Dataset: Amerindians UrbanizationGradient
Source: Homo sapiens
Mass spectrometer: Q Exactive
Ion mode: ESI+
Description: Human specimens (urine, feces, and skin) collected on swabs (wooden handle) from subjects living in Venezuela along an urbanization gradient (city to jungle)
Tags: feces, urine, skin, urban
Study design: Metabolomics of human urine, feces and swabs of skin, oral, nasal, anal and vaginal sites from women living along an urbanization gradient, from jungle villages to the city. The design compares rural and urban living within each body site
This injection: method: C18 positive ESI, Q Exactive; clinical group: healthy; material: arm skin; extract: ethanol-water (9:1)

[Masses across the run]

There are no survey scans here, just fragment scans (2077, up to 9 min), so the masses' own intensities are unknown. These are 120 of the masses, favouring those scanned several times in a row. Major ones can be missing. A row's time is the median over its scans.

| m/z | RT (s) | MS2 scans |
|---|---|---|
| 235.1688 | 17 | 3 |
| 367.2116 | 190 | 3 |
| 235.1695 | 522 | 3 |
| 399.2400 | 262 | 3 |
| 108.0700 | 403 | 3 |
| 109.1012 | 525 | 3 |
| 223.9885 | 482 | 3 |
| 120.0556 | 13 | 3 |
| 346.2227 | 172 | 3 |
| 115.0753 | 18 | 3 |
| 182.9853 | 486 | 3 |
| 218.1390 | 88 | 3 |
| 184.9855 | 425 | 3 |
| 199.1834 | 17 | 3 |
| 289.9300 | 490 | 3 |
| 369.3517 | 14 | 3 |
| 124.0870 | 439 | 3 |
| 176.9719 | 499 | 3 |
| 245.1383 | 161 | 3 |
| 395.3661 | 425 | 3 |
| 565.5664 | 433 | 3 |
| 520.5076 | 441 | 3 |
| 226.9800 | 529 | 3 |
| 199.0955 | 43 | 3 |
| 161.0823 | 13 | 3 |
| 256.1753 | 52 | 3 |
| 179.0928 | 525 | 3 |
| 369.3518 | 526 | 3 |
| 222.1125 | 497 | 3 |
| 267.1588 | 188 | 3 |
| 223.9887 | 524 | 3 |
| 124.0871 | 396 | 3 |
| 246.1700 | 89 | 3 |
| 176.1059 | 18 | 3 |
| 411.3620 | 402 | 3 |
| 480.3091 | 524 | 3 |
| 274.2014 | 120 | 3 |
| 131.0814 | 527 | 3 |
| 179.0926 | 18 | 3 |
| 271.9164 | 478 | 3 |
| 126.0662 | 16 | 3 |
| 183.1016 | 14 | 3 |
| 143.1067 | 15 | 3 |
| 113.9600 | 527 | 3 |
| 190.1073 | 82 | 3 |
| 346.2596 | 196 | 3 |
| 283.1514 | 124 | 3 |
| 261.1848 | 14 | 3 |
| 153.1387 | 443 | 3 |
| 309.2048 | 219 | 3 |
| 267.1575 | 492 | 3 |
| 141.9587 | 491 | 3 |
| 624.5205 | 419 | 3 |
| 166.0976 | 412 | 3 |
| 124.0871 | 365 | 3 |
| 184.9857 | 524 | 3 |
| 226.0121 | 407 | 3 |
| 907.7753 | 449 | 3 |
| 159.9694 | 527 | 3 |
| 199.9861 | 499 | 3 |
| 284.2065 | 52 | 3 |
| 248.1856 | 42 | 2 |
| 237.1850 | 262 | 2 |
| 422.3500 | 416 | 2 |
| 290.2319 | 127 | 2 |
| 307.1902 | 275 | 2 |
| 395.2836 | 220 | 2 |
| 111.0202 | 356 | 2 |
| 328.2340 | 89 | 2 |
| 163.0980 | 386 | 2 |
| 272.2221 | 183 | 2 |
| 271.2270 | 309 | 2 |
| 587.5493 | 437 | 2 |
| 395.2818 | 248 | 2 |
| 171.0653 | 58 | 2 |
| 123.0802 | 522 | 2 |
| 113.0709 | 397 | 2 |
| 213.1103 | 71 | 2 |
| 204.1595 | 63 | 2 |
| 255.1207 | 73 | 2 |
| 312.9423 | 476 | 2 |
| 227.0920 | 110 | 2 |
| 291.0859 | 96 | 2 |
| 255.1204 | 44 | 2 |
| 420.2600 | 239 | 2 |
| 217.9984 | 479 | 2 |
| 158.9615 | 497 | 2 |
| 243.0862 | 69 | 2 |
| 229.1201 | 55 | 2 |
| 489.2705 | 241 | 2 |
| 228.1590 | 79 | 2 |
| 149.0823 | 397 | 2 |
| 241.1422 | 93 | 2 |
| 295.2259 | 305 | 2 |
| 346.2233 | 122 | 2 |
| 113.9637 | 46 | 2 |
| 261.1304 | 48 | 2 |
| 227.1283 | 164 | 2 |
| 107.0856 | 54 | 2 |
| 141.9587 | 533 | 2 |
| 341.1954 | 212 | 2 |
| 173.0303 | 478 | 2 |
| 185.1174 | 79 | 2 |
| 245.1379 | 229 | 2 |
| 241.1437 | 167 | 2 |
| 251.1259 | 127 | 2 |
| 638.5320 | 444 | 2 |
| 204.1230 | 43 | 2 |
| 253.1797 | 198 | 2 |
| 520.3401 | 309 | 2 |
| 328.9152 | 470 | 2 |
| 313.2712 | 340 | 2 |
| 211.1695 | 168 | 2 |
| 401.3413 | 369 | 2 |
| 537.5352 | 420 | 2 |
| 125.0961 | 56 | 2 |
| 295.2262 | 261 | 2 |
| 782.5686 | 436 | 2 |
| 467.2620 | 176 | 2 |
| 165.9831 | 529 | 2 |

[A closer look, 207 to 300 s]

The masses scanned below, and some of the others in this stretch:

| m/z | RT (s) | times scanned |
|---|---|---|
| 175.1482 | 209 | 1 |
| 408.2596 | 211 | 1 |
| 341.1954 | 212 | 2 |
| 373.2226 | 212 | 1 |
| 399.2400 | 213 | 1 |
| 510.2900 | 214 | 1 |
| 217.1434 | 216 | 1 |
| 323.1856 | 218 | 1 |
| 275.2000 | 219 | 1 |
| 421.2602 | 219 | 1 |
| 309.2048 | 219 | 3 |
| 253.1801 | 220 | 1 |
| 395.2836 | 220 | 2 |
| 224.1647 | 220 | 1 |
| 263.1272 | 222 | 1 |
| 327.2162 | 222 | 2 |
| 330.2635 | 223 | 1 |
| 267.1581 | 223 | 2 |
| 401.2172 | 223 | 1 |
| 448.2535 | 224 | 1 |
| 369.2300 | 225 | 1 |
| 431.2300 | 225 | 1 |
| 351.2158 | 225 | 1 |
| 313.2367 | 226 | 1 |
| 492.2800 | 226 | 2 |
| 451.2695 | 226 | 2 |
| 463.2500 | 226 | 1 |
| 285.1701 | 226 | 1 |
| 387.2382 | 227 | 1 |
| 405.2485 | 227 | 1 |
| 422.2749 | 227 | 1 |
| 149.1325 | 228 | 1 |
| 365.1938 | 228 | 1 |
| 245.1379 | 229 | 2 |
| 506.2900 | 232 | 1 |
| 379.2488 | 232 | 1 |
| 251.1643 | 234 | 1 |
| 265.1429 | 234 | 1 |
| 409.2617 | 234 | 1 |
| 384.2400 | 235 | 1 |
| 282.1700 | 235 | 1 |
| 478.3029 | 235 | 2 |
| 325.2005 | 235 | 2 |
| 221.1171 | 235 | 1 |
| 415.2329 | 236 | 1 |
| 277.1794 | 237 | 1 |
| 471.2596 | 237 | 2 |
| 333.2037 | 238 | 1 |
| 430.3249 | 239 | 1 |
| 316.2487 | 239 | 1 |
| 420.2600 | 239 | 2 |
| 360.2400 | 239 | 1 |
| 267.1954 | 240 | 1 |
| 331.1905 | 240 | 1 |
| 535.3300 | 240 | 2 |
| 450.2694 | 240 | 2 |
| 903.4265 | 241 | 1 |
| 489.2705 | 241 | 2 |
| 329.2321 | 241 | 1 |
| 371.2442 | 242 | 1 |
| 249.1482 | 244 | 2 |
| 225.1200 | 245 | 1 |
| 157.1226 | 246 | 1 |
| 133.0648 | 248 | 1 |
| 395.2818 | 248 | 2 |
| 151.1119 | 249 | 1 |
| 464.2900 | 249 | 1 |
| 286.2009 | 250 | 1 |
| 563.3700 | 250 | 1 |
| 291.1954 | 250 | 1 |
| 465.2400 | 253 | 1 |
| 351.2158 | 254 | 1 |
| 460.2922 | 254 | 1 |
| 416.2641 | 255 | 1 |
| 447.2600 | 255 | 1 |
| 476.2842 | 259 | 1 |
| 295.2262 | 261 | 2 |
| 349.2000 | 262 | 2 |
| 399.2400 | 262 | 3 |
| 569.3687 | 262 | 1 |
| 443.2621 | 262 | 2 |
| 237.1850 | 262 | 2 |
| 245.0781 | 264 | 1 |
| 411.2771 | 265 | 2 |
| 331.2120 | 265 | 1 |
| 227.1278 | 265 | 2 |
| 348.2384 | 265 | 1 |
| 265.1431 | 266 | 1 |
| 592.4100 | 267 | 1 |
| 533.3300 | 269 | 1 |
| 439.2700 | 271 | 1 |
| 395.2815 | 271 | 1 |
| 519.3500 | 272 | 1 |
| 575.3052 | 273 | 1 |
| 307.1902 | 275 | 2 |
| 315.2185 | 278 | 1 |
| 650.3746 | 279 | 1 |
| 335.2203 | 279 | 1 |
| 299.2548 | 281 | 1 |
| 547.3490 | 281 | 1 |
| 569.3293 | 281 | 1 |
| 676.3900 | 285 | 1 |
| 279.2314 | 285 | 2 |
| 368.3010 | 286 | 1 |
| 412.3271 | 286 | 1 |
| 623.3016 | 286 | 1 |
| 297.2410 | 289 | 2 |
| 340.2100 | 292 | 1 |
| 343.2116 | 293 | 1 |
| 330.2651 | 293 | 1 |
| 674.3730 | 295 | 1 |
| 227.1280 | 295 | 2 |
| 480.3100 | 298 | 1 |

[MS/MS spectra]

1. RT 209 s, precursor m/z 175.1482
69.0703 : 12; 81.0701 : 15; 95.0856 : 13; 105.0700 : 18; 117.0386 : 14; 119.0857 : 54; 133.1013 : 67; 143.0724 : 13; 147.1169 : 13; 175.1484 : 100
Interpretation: The ion is C13H19+.
Fragment ions:
69.0703 C5H9+
81.0701 C6H9+ loss of C7H10
95.0856 C7H11+ loss of C6H8
105.0700 C8H9+ loss of C5H10
119.0857 C9H11+ loss of C4H8
147.1169 C11H15+ loss of C2H4
175.1484 C13H19+ precursor

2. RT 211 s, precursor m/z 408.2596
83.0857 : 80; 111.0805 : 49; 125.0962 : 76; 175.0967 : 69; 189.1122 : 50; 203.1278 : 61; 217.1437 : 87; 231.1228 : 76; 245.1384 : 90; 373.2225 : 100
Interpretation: Ion C19H38NO8+, likely [M+NH4]+ of C19H34O8; structure open.
Fragment ions:
83.0857 C6H11+
111.0805 C7H11O+
175.0967 C8H15O4+
189.1122 C9H17O4+
203.1278 C10H19O4+
217.1437 C11H21O4+
231.1228 C11H19O5+
245.1384 C12H21O5+
373.2225 C19H33O7+ loss of H2O + NH3

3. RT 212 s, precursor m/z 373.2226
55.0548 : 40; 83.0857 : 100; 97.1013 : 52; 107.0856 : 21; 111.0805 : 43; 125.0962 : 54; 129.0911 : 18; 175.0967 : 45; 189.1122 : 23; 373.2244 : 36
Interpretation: Comes out with scan 2, and together they fit one molecule, C19H34O8, as [M+NH4]+ there and [M+H-H2O]+ here. The ion is then C19H33O7+.
Fragment ions:
55.0548 C4H7+
83.0857 C6H11+
97.1013 C7H13+
107.0856 C8H11+
111.0805 C7H11O+
129.0911 C7H13O2+
175.0967 C8H15O4+
189.1122 C9H17O4+
373.2244 C19H33O7+ precursor

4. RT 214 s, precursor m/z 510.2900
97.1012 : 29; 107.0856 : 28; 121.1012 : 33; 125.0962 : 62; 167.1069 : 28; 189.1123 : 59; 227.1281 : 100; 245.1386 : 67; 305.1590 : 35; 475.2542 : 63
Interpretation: Ion C23H44NO11+, likely [M+NH4]+ of C23H40O11; structure open.
Fragment ions:
97.1012 C7H13+
107.0856 C8H11+
167.1069 C10H15O2+
189.1123 C9H17O4+
227.1281 C12H19O4+
245.1386 C12H21O5+
305.1590 C14H25O7+
475.2542 C23H39O10+ loss of H2O + NH3

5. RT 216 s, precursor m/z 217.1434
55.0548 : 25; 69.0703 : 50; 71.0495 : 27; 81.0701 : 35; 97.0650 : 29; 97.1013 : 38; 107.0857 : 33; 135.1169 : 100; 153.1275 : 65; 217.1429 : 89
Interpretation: The ion is C11H21O4+.
Fragment ions:
55.0548 C4H7+
69.0703 C5H9+
71.0495 C4H7O+
81.0701 C6H9+
97.0650 C6H9O+
97.1013 C7H13+
107.0857 C8H11+
135.1169 C10H15+
153.1275 C10H17O+ loss of CH2O2 + H2O
217.1429 C11H21O4+ precursor

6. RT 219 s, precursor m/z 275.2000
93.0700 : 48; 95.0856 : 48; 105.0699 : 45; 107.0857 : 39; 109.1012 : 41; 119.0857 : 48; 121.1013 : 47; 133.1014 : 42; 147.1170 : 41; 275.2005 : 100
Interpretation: The ion is C18H27O2+.
Fragment ions:
93.0700 C7H9+
95.0856 C7H11+
105.0699 C8H9+
107.0857 C8H11+
109.1012 C8H13+
119.0857 C9H11+
147.1170 C11H15+
275.2005 C18H27O2+ precursor

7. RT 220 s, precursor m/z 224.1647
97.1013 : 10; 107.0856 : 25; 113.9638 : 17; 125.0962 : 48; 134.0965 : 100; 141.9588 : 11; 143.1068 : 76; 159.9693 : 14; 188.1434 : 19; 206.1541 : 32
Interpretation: The ion is C13H22NO2+.
Fragment ions:
97.1013 C7H13+
107.0856 C8H11+
134.0965 C9H12N+ loss of C4H10O2
143.1068 C8H15O2+ loss of C5H7N
188.1434 C13H18N+ loss of 2 H2O
206.1541 C13H20NO+ loss of H2O

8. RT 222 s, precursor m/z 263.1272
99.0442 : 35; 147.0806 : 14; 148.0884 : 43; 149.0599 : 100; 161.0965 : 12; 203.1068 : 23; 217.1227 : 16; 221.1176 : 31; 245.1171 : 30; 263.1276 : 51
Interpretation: The ion is C15H19O4+.
Fragment ions:
99.0442 C5H7O2+
147.0806 C10H11O+
148.0884 C10H12O+•
149.0599 C9H9O2+
161.0965 C11H13O+
203.1068 C13H15O2+ loss of C2H4O2
217.1227 C14H17O2+ loss of CH2O2
221.1176 C13H17O3+ loss of C2H2O
245.1171 C15H17O3+ loss of H2O
263.1276 C15H19O4+ precursor

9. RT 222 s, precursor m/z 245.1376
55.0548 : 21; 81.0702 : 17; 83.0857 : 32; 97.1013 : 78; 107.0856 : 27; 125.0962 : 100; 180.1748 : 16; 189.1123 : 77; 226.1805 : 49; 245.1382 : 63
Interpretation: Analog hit: Diethyl 2-methyl-3-oxosuccinate | CCOC(=O)C(=O)C(C)C(=O)OCC | [M+H]+ | delta +42.0470 | +C3H6. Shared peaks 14, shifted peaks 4. That gives C12H20O5 ([M+H]+). Treat the relationship as a lead only.
Fragment ions:
55.0548 C4H7+
81.0702 C6H9+
83.0857 C6H11+
97.1013 C7H13+
107.0856 C8H11+
189.1123 C9H17O4+ loss of C3H4O
245.1382 C12H21O5+ precursor

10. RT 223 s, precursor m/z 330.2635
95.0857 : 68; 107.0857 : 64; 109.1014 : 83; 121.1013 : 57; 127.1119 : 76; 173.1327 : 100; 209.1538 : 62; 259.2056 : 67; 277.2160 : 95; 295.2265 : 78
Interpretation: The ion is C18H36NO4+.
Fragment ions:
95.0857 C7H11+
107.0857 C8H11+
109.1014 C8H13+
127.1119 C8H15O+
173.1327 C13H17+
259.2056 C18H27O+
277.2160 C18H29O2+ loss of 2 H2O + NH3
295.2265 C18H31O3+ loss of H2O + NH3

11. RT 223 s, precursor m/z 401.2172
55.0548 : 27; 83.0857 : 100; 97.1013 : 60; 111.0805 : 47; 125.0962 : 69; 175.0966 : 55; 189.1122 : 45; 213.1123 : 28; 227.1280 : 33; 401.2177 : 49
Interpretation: Best ion formula, uncertain: C20H33O8+.
Fragment ions:
55.0548 C4H7+
83.0857 C6H11+
97.1013 C7H13+
111.0805 C7H11O+
175.0966 C8H15O4+
189.1122 C9H17O4+
213.1123 C11H17O4+
227.1280 C12H19O4+
401.2177 C20H33O8+ precursor

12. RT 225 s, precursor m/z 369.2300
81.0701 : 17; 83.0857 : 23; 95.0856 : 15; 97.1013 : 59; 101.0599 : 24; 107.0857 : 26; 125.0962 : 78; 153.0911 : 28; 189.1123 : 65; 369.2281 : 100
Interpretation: The ion is C20H33O6+.
Fragment ions:
81.0701 C6H9+
83.0857 C6H11+
95.0856 C7H11+
97.1013 C7H13+
101.0599 C5H9O2+
107.0857 C8H11+
153.0911 C9H13O2+
189.1123 C9H17O4+
369.2281 C20H33O6+ precursor

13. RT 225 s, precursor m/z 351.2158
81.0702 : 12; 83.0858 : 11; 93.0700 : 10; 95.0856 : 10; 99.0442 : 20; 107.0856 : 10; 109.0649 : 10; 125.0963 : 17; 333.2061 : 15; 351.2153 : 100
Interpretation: The ion is C20H31O5+.
Fragment ions:
81.0702 C6H9+
83.0858 C6H11+
93.0700 C7H9+
95.0856 C7H11+
99.0442 C5H7O2+
107.0856 C8H11+
109.0649 C7H9O+
333.2061 C20H29O4+ loss of H2O
351.2153 C20H31O5+ precursor

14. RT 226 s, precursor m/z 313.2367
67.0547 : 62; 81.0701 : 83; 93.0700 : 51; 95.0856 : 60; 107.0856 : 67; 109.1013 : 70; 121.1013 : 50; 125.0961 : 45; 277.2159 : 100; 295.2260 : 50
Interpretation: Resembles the [M+H]+ spectrum of FA 18:2;O (m/z 297.2424); the precursor differs by +O. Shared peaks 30, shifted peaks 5. Ion C18H33O4+, neutral C18H32O4. Likely change: an extra oxygen (hydroxylated or oxidized form). The formula is firmer than the structure.
Fragment ions:
67.0547 C5H7+
81.0701 C6H9+
93.0700 C7H9+
95.0856 C7H11+
107.0856 C8H11+
109.1013 C8H13+
277.2159 C18H29O2+ loss of 2 H2O
295.2260 C18H31O3+ loss of H2O

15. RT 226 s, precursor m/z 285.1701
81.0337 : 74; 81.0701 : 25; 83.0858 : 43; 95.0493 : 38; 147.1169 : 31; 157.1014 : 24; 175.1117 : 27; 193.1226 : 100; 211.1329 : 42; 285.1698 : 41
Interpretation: Ion C15H25O5+, likely [M+H]+ of C15H24O5; structure open.
Ranked candidates for C15H24O5 [M+H]+:
O=C(CCCCCCCc1ccco1)OCC(O)CO (in silico) (11%)
CCC=CCC1C(=O)CCC1CC(=O)OCC(O)CO (10%)
not listed (79%)
Fragment ions:
81.0337 C5H5O+
81.0701 C6H9+
83.0858 C6H11+
95.0493 C6H7O+
147.1169 C11H15+
157.1014 C12H13+
175.1117 C12H15O+
193.1226 C12H17O2+ loss of C3H8O3
211.1329 C12H19O3+ loss of C3H6O2
285.1698 C15H25O5+ precursor

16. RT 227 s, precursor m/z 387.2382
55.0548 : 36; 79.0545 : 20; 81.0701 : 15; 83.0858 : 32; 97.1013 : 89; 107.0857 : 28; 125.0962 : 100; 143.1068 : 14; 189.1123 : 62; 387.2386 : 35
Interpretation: The ion is C20H35O7+.
Fragment ions:
55.0548 C4H7+
79.0545 C6H7+
81.0701 C6H9+
83.0858 C6H11+
97.1013 C7H13+
107.0857 C8H11+
143.1068 C8H15O2+
189.1123 C9H17O4+
387.2386 C20H35O7+ precursor

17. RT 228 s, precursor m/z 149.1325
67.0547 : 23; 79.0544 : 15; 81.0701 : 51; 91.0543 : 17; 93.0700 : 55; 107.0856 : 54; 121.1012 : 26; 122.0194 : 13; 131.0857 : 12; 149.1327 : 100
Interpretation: The ion is C11H17+.
Fragment ions:
67.0547 C5H7+ loss of C6H10
79.0544 C6H7+ loss of C5H10
81.0701 C6H9+ loss of C5H8
91.0543 C7H7+ loss of C4H10
93.0700 C7H9+ loss of C4H8
107.0856 C8H11+ loss of C3H6
149.1327 C11H17+ precursor

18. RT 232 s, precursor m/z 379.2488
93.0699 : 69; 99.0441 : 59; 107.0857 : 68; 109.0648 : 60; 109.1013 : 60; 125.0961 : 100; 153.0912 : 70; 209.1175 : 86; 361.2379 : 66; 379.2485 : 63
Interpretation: The ion is C22H35O5+.
Fragment ions:
93.0699 C7H9+
99.0441 C5H7O2+
107.0857 C8H11+
109.0648 C7H9O+
109.1013 C8H13+
153.0912 C9H13O2+
209.1175 C12H17O3+
361.2379 C22H33O4+ loss of H2O
379.2485 C22H35O5+ precursor

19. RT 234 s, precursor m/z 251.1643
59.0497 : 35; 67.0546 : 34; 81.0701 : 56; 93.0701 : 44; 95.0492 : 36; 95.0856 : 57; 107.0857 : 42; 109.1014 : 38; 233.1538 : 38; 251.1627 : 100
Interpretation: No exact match. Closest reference: FA 18:3;O2 ([M+H-H2O]+ 293.2111), shifted by -42.0470 (-C3H6). 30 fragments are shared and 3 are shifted. That gives C15H23O3+. The formula is firmer than the structure.
Fragment ions:
67.0546 C5H7+
81.0701 C6H9+
93.0701 C7H9+
95.0492 C6H7O+
95.0856 C7H11+
107.0857 C8H11+
109.1014 C8H13+
233.1538 C15H21O2+ loss of H2O
251.1627 C15H23O3+ precursor

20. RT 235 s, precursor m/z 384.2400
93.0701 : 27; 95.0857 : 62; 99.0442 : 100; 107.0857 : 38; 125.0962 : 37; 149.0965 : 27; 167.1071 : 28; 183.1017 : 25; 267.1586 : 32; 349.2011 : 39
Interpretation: Ion C20H34NO6+, likely [M+NH4]+ of C20H30O6; structure open.
Fragment ions:
93.0701 C7H9+
95.0857 C7H11+
99.0442 C5H7O2+
107.0857 C8H11+
149.0965 C10H13O+
167.1071 C10H15O2+
183.1017 C10H15O3+
267.1586 C15H23O4+
349.2011 C20H29O5+ loss of H2O + NH3

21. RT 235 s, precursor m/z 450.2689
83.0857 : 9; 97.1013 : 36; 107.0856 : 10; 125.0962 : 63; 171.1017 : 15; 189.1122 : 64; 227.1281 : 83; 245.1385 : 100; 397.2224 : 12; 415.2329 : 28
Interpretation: Best ion formula, uncertain: C21H40NO9+.
Fragment ions:
83.0857 C6H11+
97.1013 C7H13+
107.0856 C8H11+
171.1017 C9H15O3+
189.1122 C9H17O4+
227.1281 C12H19O4+
245.1385 C12H21O5+
397.2224 C21H33O7+ loss of 2 H2O + NH3
415.2329 C21H35O8+ loss of H2O + NH3

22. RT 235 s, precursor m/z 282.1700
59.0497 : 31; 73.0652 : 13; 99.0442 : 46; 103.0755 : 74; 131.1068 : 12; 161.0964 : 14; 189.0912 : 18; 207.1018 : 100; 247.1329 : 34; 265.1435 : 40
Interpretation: Ion C15H24NO4+, likely [M+NH4]+ of C15H20O4; structure open.
Fragment ions:
59.0497 C3H7O+
73.0652 C4H9O+
99.0442 C5H7O2+
103.0755 C5H11O2+
131.1068 C7H15O2+
161.0964 C11H13O+
189.0912 C12H13O2+
207.1018 C12H15O3+ loss of C3H9NO
247.1329 C15H19O3+ loss of H2O + NH3
265.1435 C15H21O4+ loss of NH3

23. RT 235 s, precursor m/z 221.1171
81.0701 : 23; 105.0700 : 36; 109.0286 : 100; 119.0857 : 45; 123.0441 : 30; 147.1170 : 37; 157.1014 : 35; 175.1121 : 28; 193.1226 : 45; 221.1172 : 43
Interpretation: The ion is C13H17O3+.
Fragment ions:
81.0701 C6H9+
105.0700 C8H9+
109.0286 C6H5O2+
119.0857 C9H11+
123.0441 C7H7O2+ loss of C6H10O
147.1170 C11H15+ loss of C2H2O3
157.1014 C12H13+ loss of CH2O2 + H2O
175.1121 C12H15O+ loss of CH2O2
193.1226 C12H17O2+ loss of CO
221.1172 C13H17O3+ precursor

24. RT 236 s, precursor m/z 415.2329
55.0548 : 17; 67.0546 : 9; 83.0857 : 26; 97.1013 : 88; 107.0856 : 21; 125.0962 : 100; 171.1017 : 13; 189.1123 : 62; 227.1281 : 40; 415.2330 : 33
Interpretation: The ion is C21H35O8+.
Fragment ions:
55.0548 C4H7+
67.0546 C5H7+
83.0857 C6H11+
97.1013 C7H13+
107.0856 C8H11+
171.1017 C9H15O3+
189.1123 C9H17O4+
227.1281 C12H19O4+
415.2330 C21H35O8+ precursor

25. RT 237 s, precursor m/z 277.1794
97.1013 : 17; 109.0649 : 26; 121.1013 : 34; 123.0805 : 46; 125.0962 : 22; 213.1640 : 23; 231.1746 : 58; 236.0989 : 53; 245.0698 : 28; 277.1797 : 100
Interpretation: The ion is C17H25O3+.
Ranked candidates for C17H24O3 [M+H]+:
13-Keto-8(14)-Podocarpen-18-oic acid, CC1(C(=O)O)CCCC2(C)C3CCC(=O)C=C3CCC12 (44%)
not listed (56%)
Fragment ions:
97.1013 C7H13+
109.0649 C7H9O+
213.1640 C16H21+ loss of CH2O2 + H2O
231.1746 C16H23O+ loss of CH2O2
277.1797 C17H25O3+ precursor

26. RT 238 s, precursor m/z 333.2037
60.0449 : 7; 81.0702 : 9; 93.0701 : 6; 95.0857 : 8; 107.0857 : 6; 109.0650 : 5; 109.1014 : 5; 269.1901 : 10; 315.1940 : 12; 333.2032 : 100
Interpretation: The ion is C18H30NaO4+. Another ion of the same compound would help confirm this.
Fragment ions:
81.0702 C6H9+
93.0701 C7H9+
95.0857 C7H11+
107.0857 C8H11+
109.0650 C7H9O+
109.1014 C8H13+
315.1940 C18H28NaO3+ loss of H2O
333.2032 C18H30NaO4+ precursor

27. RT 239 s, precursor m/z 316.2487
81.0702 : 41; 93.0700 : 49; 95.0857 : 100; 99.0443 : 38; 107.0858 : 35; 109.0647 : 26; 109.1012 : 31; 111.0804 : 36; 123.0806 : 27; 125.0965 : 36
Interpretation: Best ion formula, uncertain: C17H34NO4+.
Fragment ions:
81.0702 C6H9+
93.0700 C7H9+
95.0857 C7H11+
99.0443 C5H7O2+
107.0858 C8H11+
109.0647 C7H9O+
109.1012 C8H13+
111.0804 C7H11O+

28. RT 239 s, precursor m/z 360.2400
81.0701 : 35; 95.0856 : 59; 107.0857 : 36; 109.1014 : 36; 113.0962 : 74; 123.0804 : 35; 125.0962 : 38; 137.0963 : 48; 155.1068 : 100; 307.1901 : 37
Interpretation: Ion C18H34NO6+, likely [M+NH4]+ of C18H30O6; structure open.
Fragment ions:
81.0701 C6H9+
95.0856 C7H11+
107.0857 C8H11+
109.1014 C8H13+
113.0962 C7H13O+
137.0963 C9H13O+
155.1068 C9H15O2+
307.1901 C18H27O4+ loss of 2 H2O + NH3

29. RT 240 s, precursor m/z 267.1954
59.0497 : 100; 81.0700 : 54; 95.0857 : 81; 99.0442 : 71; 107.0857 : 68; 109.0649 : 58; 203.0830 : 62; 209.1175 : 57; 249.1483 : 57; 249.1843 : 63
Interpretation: Ion C16H27O3+, likely [M+H]+ of C16H26O3; structure open.
Fragment ions:
59.0497 C3H7O+
81.0700 C6H9+
95.0857 C7H11+
99.0442 C5H7O2+
107.0857 C8H11+
109.0649 C7H9O+
209.1175 C12H17O3+ loss of C4H10
249.1843 C16H25O2+ loss of H2O

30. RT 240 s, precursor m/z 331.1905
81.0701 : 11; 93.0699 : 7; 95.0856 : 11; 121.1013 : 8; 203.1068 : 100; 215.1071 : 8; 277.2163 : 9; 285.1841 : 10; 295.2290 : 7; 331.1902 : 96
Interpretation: The ion is C20H27O4+.
Fragment ions:
81.0701 C6H9+
93.0699 C7H9+
95.0856 C7H11+
203.1068 C13H15O2+
215.1071 C14H15O2+
285.1841 C19H25O2+ loss of CH2O2
331.1902 C20H27O4+ precursor

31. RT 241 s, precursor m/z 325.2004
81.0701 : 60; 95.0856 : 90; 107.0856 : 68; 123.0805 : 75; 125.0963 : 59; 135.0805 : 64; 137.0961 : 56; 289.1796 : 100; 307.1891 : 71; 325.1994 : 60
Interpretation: The ion is C18H29O5+.
Fragment ions:
81.0701 C6H9+
95.0856 C7H11+
107.0856 C8H11+
135.0805 C9H11O+
137.0961 C9H13O+
289.1796 C18H25O3+ loss of 2 H2O
325.1994 C18H29O5+ precursor

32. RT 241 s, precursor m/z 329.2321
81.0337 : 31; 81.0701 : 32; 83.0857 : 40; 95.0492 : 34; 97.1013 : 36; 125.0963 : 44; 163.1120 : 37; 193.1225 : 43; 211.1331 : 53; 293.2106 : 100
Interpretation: Ion C18H33O5+, likely [M+H]+ of C18H32O5; structure open.
Fragment ions:
81.0337 C5H5O+
81.0701 C6H9+
83.0857 C6H11+
95.0492 C6H7O+
97.1013 C7H13+
163.1120 C11H15O+
211.1331 C12H19O3+
293.2106 C18H29O3+ loss of 2 H2O

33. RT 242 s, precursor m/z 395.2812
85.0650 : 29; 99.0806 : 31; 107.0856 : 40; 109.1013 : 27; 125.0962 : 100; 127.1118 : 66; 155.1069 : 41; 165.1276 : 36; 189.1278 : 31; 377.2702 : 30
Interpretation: The ion is C23H39O5+.
Fragment ions:
85.0650 C5H9O+
99.0806 C6H11O+
107.0856 C8H11+
109.1013 C8H13+
127.1118 C8H15O+
155.1069 C9H15O2+
165.1276 C11H17O+
189.1278 C13H17O+
377.2702 C23H37O4+ loss of H2O

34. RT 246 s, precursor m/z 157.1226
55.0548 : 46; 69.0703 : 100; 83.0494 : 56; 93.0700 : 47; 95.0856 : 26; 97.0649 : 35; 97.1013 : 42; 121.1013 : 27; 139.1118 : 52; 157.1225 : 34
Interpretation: Ion C9H17O2+, likely [M+H]+ of C9H16O2; structure open.
Fragment ions:
55.0548 C4H7+
69.0703 C5H9+ loss of C4H8O2
83.0494 C5H7O+ loss of C4H10O
93.0700 C7H9+
95.0856 C7H11+ loss of C2H6O2
97.0649 C6H9O+ loss of C3H8O
97.1013 C7H13+ loss of C2H4O2
139.1118 C9H15O+ loss of H2O
157.1225 C9H17O2+ precursor

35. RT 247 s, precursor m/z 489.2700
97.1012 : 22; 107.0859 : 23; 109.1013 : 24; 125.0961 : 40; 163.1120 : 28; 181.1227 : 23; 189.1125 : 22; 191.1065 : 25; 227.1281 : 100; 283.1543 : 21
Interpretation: The ion is C24H41O10+.
Fragment ions:
97.1012 C7H13+
107.0859 C8H11+
109.1013 C8H13+
163.1120 C11H15O+
181.1227 C11H17O2+
189.1125 C9H17O4+
191.1065 C12H15O2+
227.1281 C12H19O4+
283.1543 C15H23O5+

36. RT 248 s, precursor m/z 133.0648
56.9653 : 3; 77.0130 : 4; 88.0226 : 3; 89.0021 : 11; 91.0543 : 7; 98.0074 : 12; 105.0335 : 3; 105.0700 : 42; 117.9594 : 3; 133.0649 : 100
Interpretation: The ion is C9H9O+.
Fragment ions:
91.0543 C7H7+ loss of C2H2O
105.0335 C7H5O+ loss of C2H4
105.0700 C8H9+ loss of CO
133.0649 C9H9O+ precursor

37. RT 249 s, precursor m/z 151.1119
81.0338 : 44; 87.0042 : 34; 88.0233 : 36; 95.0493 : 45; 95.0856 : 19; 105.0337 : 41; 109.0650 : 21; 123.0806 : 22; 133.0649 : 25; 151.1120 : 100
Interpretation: The ion is C10H15O+.
Fragment ions:
81.0338 C5H5O+ loss of C5H10
95.0493 C6H7O+ loss of C4H8
95.0856 C7H11+ loss of C3H4O
109.0650 C7H9O+ loss of C3H6
151.1120 C10H15O+ precursor

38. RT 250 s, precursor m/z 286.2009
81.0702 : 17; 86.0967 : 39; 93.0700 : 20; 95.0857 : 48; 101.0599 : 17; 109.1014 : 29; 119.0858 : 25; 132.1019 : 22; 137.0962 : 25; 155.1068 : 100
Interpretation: The ion is C15H28NO4+.
Fragment ions:
81.0702 C6H9+
86.0967 C5H12N+
93.0700 C7H9+
95.0857 C7H11+
101.0599 C5H9O2+
109.1014 C8H13+
119.0858 C9H11+
132.1019 C6H14NO2+
137.0962 C9H13O+
155.1068 C9H15O2+

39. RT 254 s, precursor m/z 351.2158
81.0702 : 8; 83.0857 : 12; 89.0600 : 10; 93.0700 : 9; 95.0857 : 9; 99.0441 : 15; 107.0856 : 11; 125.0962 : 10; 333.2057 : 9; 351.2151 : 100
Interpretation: Best ion formula, uncertain: C20H31O5+.
Fragment ions:
81.0702 C6H9+
83.0857 C6H11+
93.0700 C7H9+
95.0857 C7H11+
99.0441 C5H7O2+
107.0856 C8H11+
333.2057 C20H29O4+ loss of H2O
351.2151 C20H31O5+ precursor

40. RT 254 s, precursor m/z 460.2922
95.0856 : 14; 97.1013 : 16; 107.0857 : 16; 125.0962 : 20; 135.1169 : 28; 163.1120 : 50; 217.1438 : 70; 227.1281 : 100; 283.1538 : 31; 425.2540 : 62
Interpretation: Ion C23H42NO8+, likely [M+NH4]+ of C23H38O8; structure open.
Fragment ions:
95.0856 C7H11+
97.1013 C7H13+
107.0857 C8H11+
135.1169 C10H15+
163.1120 C11H15O+
217.1438 C11H21O4+
227.1281 C12H19O4+
283.1538 C15H23O5+
425.2540 C23H37O7+ loss of H2O + NH3

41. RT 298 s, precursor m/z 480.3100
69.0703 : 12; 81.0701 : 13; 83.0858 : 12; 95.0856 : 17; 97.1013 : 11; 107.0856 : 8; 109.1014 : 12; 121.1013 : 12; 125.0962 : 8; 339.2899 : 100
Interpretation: Fragments are those of a lysophosphatidylethanolamine. Mass fits LPE 18:1, C23H46NO7P, as [M+H]+. Double-bond position and branching are not determined.
Fragment ions:
69.0703 C5H9+
81.0701 C6H9+
83.0858 C6H11+
95.0856 C7H11+
97.1013 C7H13+
107.0856 C8H11+
109.1014 C8H13+
339.2899 C21H39O3+

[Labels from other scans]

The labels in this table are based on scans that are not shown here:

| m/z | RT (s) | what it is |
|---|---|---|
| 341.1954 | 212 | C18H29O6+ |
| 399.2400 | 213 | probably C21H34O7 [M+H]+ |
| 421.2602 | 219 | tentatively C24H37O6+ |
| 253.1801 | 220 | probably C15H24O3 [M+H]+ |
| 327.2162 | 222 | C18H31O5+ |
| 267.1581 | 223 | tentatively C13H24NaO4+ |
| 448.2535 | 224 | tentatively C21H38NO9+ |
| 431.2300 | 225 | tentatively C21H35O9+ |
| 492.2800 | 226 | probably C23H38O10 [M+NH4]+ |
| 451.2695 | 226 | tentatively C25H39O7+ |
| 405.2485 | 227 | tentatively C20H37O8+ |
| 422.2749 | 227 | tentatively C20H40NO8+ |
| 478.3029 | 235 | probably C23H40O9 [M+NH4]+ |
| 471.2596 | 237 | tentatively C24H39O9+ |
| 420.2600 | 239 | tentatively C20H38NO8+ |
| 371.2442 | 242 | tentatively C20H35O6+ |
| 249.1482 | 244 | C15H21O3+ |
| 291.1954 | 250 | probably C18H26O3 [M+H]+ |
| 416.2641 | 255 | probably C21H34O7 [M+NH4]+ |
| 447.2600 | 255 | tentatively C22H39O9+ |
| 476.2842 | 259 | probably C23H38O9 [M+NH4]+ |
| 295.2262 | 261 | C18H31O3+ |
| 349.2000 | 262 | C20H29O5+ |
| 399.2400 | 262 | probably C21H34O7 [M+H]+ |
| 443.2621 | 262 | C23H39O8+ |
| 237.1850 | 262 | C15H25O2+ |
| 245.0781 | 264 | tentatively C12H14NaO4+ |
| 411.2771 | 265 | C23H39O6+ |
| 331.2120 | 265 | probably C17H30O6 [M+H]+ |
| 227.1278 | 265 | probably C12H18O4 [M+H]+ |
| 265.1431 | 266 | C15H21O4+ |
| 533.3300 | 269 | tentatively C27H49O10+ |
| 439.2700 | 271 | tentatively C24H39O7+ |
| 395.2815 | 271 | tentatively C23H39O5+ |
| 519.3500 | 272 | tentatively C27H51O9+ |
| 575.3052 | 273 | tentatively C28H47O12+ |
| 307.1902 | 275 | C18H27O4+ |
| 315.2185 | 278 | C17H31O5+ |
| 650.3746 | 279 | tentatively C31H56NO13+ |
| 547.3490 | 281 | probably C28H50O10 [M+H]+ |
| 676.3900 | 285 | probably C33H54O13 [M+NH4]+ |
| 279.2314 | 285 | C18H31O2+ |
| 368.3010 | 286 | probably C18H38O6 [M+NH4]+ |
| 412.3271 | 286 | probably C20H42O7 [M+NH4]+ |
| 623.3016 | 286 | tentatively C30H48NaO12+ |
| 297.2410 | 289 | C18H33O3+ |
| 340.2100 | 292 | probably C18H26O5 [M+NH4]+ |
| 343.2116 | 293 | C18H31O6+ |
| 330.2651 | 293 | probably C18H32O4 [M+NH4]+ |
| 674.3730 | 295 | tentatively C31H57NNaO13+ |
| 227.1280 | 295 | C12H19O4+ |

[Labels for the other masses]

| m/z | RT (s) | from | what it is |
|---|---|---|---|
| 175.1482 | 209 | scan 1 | C13H19+ |
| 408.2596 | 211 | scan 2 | probably C19H34O8 [M+NH4]+ |
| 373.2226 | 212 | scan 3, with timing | probably [M+H-H2O]+ of the molecule that gives 408.2596 (C19H34O8) |
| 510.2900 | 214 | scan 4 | probably C23H40O11 [M+NH4]+ |
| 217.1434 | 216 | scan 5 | C11H21O4+ |
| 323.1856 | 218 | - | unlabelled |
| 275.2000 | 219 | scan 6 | C18H27O2+ |
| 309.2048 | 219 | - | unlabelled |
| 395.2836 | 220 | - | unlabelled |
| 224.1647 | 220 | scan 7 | C13H22NO2+ |
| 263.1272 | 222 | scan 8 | C15H19O4+ |
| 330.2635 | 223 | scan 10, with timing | probably [M+NH4]+ of the molecule that gives 313.2367 (C18H32O4) |
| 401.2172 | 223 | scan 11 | tentatively C20H33O8+ |
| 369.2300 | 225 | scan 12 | C20H33O6+ |
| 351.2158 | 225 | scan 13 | C20H31O5+ |
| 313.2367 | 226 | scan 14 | probably C18H32O4 [M+H]+ |
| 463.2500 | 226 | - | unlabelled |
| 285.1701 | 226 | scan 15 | probably C15H24O5 [M+H]+ |
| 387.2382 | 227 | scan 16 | C20H35O7+ |
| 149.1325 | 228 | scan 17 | C11H17+ |
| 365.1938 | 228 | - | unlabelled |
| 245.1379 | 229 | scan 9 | probably C12H20O5 [M+H]+ |
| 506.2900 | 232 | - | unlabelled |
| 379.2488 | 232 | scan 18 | C22H35O5+ |
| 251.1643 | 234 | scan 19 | C15H23O3+ |
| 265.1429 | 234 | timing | probably [M+H]+ of the molecule that gives 282.1700 (C15H20O4) |
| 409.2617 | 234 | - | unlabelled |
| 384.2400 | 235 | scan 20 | probably C20H30O6 [M+NH4]+ |
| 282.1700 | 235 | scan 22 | probably C15H20O4 [M+NH4]+ |
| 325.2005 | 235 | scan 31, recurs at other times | C18H29O5+ (perhaps background, or a peak's tail) |
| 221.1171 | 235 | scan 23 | C13H17O3+ |
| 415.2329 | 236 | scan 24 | C21H35O8+ |
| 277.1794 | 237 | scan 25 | C17H25O3+ |
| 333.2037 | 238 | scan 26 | probably C18H30NaO4+ |
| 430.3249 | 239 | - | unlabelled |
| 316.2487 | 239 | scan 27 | tentatively C17H34NO4+ |
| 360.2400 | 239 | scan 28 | probably C18H30O6 [M+NH4]+ |
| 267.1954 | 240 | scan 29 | probably C16H26O3 [M+H]+ |
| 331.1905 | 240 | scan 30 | C20H27O4+ |
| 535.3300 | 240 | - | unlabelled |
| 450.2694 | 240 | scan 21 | tentatively C21H40NO9+ |
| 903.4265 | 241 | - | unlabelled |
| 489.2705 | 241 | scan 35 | C24H41O10+ |
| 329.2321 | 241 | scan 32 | probably C18H32O5 [M+H]+ |
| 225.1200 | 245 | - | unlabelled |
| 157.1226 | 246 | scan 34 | probably C9H16O2 [M+H]+ |
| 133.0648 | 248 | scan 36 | C9H9O+ |
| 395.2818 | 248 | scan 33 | C23H39O5+ |
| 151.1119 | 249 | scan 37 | C10H15O+ |
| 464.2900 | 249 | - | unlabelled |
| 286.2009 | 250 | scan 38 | C15H28NO4+ |
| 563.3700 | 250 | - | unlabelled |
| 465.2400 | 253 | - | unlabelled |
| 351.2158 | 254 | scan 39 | tentatively C20H31O5+ |
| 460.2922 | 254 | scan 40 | probably C23H38O8 [M+NH4]+ |
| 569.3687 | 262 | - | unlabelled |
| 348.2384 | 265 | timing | probably [M+NH4]+ of the molecule that gives 331.2120 (C17H30O6) |
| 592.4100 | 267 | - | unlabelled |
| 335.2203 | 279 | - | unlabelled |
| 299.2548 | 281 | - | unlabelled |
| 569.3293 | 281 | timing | probably [M+Na]+ of the molecule that gives 547.3490 (C28H50O10) |
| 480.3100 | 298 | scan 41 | LPE 18:1, C23H46NO7P [M+H]+ |

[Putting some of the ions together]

- At 211 s, 2 masses probably come from one molecule, C19H34O8: 408.2596 [M+NH4]+ and 373.2226 [M+H-H2O]+.
- At 226 s, 2 masses probably come from one molecule, C18H32O4: 313.2367 [M+H]+ and 330.2635 [M+NH4]+.
- At 235 s, 2 masses probably come from one molecule, C15H20O4: 282.1700 [M+NH4]+ and 265.1429 [M+H]+.
- At 265 s, 2 masses probably come from one molecule, C17H30O6: 331.2120 [M+H]+ and 348.2384 [M+NH4]+.
- At 281 s, 2 masses probably come from one molecule, C28H50O10: 547.3490 [M+H]+ and 569.3293 [M+Na]+.